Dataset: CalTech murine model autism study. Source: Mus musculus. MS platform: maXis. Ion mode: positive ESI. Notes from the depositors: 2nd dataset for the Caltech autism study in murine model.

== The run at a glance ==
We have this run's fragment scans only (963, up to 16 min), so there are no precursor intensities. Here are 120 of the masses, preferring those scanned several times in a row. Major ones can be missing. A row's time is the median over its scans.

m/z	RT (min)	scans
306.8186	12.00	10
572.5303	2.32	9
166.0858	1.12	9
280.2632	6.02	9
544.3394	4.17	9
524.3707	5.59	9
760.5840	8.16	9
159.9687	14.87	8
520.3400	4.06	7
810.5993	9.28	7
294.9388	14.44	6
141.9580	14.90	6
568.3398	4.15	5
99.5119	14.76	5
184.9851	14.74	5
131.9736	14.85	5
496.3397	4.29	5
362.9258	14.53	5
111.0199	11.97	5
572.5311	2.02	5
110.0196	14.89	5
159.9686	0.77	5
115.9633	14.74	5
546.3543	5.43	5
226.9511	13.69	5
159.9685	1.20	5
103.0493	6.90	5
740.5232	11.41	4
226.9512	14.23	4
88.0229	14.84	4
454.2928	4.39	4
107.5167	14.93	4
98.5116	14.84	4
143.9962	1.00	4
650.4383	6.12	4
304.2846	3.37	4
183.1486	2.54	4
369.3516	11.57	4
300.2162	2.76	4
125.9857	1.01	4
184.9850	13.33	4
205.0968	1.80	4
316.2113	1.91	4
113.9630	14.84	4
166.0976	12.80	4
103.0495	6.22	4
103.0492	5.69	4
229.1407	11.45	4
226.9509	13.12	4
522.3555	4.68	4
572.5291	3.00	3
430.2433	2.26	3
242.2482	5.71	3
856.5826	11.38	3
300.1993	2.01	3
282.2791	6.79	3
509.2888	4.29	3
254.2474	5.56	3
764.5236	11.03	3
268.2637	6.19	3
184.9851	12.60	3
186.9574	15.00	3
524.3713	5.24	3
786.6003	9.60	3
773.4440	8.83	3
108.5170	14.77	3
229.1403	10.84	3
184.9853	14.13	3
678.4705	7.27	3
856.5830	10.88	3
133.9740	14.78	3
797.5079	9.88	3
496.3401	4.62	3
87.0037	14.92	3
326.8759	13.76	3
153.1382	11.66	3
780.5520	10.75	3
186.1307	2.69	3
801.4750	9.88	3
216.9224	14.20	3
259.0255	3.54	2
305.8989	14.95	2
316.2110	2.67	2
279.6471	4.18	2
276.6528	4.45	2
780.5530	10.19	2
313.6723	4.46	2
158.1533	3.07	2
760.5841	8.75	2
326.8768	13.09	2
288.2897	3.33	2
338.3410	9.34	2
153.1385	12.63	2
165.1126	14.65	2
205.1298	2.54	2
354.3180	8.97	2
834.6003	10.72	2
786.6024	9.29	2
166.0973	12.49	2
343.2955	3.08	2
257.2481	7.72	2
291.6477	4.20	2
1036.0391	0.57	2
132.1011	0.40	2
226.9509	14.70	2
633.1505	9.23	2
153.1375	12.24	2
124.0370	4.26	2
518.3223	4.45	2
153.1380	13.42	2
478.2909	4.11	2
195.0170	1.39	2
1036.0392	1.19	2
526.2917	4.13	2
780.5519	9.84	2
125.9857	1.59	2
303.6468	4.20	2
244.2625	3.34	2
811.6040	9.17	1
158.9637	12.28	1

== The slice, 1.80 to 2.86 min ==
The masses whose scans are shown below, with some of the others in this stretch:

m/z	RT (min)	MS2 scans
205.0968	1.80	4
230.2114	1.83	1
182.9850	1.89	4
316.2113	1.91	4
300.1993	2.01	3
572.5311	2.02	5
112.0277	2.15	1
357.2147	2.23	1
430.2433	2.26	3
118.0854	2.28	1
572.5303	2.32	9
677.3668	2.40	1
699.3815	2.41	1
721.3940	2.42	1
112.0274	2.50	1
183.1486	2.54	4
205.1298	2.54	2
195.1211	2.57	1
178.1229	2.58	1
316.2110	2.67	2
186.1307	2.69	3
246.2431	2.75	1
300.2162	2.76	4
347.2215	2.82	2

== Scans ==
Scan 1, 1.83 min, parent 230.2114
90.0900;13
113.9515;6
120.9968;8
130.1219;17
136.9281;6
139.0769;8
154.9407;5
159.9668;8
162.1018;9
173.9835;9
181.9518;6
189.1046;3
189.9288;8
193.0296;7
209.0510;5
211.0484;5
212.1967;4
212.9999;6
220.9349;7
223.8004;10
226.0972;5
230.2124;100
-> Best ion formula, uncertain: C13H28NO2+.

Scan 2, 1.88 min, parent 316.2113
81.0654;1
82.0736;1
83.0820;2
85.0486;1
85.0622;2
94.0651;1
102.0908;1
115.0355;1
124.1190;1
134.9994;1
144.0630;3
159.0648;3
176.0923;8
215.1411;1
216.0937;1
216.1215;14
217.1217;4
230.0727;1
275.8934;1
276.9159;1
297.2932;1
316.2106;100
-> Tentatively COC(=O)CCC(=O)OCCN1C(C)(C)CC(O)CC1(C)C (C16H29NO5, [M+H]+). Estimated probability 0.54. Class: Fatty Acyls.
Candidates for C16H29NO5 [M+H]+, with the chance of each: COC(=O)CCC(=O)OCCN1C(C)(C)CC(O)CC1(C)C: 0.54; C=C(CC(=O)OC)OOCCN1C(C)(C)CC(O)CC1(C)C: 0.06; something else: 0.40
Assigned peaks: 94.0651: C6H8N+; 102.0908: C5H12NO+; 159.0648: C7H11O4+; 176.0923: C7H14NO4+; 215.1411: C15H19O+; 216.1215: C10H18NO4+; 217.1217: C14H17O2+; 316.2106: C16H30NO5+ precursor

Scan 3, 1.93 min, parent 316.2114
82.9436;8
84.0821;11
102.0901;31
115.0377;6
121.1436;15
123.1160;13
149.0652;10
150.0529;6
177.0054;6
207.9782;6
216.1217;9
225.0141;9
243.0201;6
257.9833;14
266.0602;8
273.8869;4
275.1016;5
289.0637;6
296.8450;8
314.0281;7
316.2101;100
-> Best ion formula, uncertain: C16H30NO5+. This scan alone may not settle the call.

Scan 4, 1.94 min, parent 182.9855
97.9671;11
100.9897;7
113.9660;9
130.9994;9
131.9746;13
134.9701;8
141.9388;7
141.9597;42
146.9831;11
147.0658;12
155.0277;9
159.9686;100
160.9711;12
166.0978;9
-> Likely inorganic or metal-containing ion. Estimated probability 0.80.

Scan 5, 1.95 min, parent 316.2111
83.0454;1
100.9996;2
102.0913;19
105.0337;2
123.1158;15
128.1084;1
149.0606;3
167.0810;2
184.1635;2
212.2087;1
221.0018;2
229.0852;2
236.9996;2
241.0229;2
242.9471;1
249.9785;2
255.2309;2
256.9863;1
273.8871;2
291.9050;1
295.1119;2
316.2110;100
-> Best ion formula, uncertain: C16H30NO5+. This scan alone may not settle the call. Estimated probability 0.77.
Candidates for C16H29NO5 [M+H]+, with the chance of each: COC(=O)CCC(=O)OCCN1C(C)(C)CC(O)CC1(C)C: 0.15; C=C(CC(=O)OC)OOCCN1C(C)(C)CC(O)CC1(C)C: 0.10; something else: 0.75
Assigned peaks: 102.0913: C5H12NO+; 105.0337: C7H5O+; 123.1158: C9H15+; 149.0606: C9H9O2+; 316.2110: C16H30NO5+ precursor

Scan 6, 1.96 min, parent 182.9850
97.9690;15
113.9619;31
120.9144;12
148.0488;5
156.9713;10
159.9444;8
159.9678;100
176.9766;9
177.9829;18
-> Likely inorganic or metal-containing ion. Estimated probability 0.80.

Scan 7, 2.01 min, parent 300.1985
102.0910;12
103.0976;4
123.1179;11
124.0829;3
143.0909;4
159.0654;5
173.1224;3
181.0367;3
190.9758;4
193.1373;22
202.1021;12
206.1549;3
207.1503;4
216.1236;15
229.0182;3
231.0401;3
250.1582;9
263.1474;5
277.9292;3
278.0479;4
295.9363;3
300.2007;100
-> Unassigned.

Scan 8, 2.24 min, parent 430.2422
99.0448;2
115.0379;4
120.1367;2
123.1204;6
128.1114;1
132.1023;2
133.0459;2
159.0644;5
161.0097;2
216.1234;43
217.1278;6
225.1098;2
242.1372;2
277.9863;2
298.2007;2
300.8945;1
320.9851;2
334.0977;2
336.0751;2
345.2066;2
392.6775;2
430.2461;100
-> Tentatively COC(=O)CCC(=O)OCCN1C(C)(C)CC(OC(=O)CCC(=O)OC)CC1(C)C (C21H35NO8, [M+H]+). Estimated probability 0.61. Class: Carboxylic acids and derivatives. This scan alone may not settle the call.
Candidates for C21H35NO8 [M+H]+, with the chance of each: COC(=O)CCC(=O)OCCN1C(C)(C)CC(OC(=O)CCC(=O)OC)CC1(C)C: 0.61; something else: 0.39
Assigned peaks: 99.0448: C5H7O2+; 115.0379: C5H7O3+; 132.1023: C6H14NO2+; 159.0644: C7H11O4+; 216.1234: C10H18NO4+; 225.1098: C12H17O4+; 298.2007: C16H28NO4+; 430.2461: C21H36NO8+ precursor

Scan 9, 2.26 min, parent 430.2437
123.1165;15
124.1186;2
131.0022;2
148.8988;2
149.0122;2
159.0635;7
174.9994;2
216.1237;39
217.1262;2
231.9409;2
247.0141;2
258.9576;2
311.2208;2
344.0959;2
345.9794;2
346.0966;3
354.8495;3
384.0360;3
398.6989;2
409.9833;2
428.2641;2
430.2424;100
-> Tentatively COC(=O)CCC(=O)OCCN1C(C)(C)CC(OC(=O)CCC(=O)OC)CC1(C)C (C21H35NO8, [M+H]+). Estimated probability 0.63. Class: Carboxylic acids and derivatives. This scan alone may not settle the call.
Candidates for C21H35NO8 [M+H]+, with the chance of each: COC(=O)CCC(=O)OCCN1C(C)(C)CC(OC(=O)CCC(=O)OC)CC1(C)C: 0.63; something else: 0.37
Assigned peaks: 123.1165: C9H15+; 216.1237: C10H18NO4+; 311.2208: C18H31O4+; 430.2424: C21H36NO8+ precursor

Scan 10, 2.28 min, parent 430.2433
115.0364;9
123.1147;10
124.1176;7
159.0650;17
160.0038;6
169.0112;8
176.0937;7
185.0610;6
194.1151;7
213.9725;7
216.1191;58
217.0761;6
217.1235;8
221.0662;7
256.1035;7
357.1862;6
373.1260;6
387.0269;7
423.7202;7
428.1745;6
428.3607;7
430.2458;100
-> Best ion formula, uncertain: C21H36NO8+.

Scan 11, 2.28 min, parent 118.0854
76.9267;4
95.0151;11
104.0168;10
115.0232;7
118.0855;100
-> Best ion formula, uncertain: C5H12NO2+. This scan alone may not settle the call.

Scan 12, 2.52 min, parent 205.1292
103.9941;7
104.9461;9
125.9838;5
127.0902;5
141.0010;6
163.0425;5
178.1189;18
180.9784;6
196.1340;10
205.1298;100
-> Ion formula C10H18N2NaO+; adduct and structure open. This scan alone may not settle the call.

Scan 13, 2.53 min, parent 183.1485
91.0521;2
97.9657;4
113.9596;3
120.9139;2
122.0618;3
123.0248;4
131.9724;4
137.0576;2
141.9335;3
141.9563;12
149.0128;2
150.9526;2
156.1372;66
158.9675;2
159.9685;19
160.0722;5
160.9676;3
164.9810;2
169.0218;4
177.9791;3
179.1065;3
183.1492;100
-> Likely formula C10H18N2O ([M+H]+, ion C10H19N2O+). This scan alone may not settle the call. Estimated probability 0.86.
Assigned peaks: 156.1372: C9H18NO+; 183.1492: C10H19N2O+ precursor

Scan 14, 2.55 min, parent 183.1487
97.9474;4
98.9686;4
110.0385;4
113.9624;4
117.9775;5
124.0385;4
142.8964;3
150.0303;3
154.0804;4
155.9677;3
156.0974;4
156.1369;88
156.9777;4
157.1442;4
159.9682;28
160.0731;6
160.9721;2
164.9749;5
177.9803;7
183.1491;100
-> Likely formula C10H18N2O ([M+H]+, ion C10H19N2O+). This scan alone may not settle the call. Estimated probability 0.86.
Assigned peaks: 156.1369: C9H18NO+; 183.1491: C10H19N2O+ precursor

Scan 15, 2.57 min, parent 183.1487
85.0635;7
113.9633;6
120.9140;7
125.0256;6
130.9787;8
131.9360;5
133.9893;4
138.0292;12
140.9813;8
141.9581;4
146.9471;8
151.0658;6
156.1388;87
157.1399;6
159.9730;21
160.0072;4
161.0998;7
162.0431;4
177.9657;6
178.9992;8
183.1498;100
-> Likely formula C10H18N2O ([M+H]+, ion C10H19N2O+). This scan alone may not settle the call. Estimated probability 0.92.
Assigned peaks: 85.0635: C5H9O+; 156.1388: C9H18NO+; 183.1498: C10H19N2O+ precursor

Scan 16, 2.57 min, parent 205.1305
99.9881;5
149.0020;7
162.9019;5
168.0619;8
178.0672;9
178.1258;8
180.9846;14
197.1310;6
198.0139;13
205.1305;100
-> Comes out with scan 13, and the two masses fit one molecule, C10H18N2O, as [M+H]+ there and [M+Na]+ here. So this ion is probably C10H18N2NaO+.

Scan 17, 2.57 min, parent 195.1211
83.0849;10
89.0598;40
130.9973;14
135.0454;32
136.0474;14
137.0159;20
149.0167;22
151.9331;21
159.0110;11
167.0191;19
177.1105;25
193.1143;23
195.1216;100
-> Losses from the precursor: H2O to 177.1105.

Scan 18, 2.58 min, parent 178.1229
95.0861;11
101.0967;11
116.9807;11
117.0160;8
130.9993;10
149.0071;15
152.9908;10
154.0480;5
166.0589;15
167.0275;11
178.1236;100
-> Best ion formula, uncertain: C11H16NO+. This scan alone may not settle the call.

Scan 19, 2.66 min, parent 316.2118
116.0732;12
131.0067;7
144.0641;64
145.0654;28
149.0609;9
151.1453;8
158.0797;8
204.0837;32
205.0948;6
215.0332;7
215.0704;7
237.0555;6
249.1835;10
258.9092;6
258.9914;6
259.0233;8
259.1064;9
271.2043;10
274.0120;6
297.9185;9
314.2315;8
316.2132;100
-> Likely formula C16H29NO5 ([M+H]+, ion C16H30NO5+).

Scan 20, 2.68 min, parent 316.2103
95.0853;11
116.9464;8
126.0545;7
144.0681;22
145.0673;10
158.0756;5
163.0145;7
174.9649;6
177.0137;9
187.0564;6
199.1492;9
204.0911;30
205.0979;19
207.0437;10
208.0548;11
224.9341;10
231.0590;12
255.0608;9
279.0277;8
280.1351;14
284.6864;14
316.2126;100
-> Best ion formula, uncertain: C16H30NO5+. This scan alone may not settle the call. Much of the strong signal is not assigned to this ion.

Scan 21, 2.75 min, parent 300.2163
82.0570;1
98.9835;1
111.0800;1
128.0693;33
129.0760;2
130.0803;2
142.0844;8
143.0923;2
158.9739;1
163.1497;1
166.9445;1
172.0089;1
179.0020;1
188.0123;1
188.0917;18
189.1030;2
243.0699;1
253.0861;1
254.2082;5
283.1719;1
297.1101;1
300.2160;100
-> Likely formula C16H29NO4 ([M+H]+, ion C16H30NO4+). This scan alone may not settle the call. Estimated probability 0.75.
Assigned peaks: 128.0693: C6H10NO2+; 188.0917: C8H14NO4+; 300.2160: C16H30NO4+ precursor

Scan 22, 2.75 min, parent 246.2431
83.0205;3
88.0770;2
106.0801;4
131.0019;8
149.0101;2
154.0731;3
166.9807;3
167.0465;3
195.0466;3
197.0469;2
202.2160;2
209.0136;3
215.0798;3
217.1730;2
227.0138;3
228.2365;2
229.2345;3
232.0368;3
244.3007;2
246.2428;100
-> Best ion formula, uncertain: C14H32NO2+.

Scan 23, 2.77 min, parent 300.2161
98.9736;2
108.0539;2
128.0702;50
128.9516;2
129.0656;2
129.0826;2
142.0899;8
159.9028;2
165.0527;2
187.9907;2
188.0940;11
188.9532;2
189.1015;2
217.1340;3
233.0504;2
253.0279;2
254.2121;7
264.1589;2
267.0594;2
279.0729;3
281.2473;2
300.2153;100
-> Likely formula C16H29NO4 ([M+H]+, ion C16H30NO4+). This scan alone may not settle the call. Estimated probability 0.75.
Assigned peaks: 128.0702: C6H10NO2+; 254.2121: C15H28NO2+; 300.2153: C16H30NO4+ precursor

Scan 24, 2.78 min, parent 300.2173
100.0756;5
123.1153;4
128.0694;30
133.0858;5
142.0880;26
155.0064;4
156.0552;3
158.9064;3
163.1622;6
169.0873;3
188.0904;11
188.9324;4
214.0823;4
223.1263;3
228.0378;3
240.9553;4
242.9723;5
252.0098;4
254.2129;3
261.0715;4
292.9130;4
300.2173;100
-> Likely formula C16H29NO4 ([M+H]+, ion C16H30NO4+).

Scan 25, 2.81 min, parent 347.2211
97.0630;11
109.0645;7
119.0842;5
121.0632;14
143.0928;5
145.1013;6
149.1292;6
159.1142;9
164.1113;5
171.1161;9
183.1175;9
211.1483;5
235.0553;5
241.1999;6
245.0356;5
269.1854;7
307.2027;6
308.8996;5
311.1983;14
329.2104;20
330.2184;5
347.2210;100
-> Likely formula C21H30O4 ([M+H]+, ion C21H31O4+).

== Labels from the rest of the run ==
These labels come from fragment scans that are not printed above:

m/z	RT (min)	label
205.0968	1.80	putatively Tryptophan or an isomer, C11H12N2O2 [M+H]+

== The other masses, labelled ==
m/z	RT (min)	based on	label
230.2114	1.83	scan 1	tentatively C13H28NO2+
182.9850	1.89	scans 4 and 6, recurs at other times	probably an inorganic or metal-containing ion (perhaps background, or a peak's tail)
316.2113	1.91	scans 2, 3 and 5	tentatively COC(=O)CCC(=O)OCCN1C(C)(C)CC(O)CC1(C)C, C16H29NO5 [M+H]+, usually a lab contaminant
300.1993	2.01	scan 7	unlabelled
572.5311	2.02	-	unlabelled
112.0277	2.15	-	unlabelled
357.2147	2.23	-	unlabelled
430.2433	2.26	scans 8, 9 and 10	tentatively COC(=O)CCC(=O)OCCN1C(C)(C)CC(OC(=O)CCC(=O)OC)CC1(C)C, C21H35NO8 [M+H]+, usually a lab contaminant
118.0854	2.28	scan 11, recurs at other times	tentatively C5H12NO2+ (perhaps background, or a peak's tail)
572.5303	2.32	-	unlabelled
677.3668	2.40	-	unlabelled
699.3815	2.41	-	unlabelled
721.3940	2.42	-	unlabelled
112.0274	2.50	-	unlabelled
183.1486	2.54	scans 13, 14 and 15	probably C10H18N2O [M+H]+
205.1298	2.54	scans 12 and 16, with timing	probably [M+Na]+ of the molecule that gives 183.1486 (C10H18N2O)
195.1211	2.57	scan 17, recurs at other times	unlabelled (perhaps background, or a peak's tail)
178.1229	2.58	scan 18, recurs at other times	tentatively C11H16NO+ (perhaps background, or a peak's tail)
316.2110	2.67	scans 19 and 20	probably C16H29NO5 [M+H]+
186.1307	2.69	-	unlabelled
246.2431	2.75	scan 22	tentatively C14H32NO2+
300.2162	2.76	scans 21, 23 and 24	probably C16H29NO4 [M+H]+
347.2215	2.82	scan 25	probably C21H30O4 [M+H]+

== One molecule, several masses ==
- At 2.54 min, 2 masses probably come from one molecule, C10H18N2O: 183.1486 [M+H]+ and 205.1298 [M+Na]+.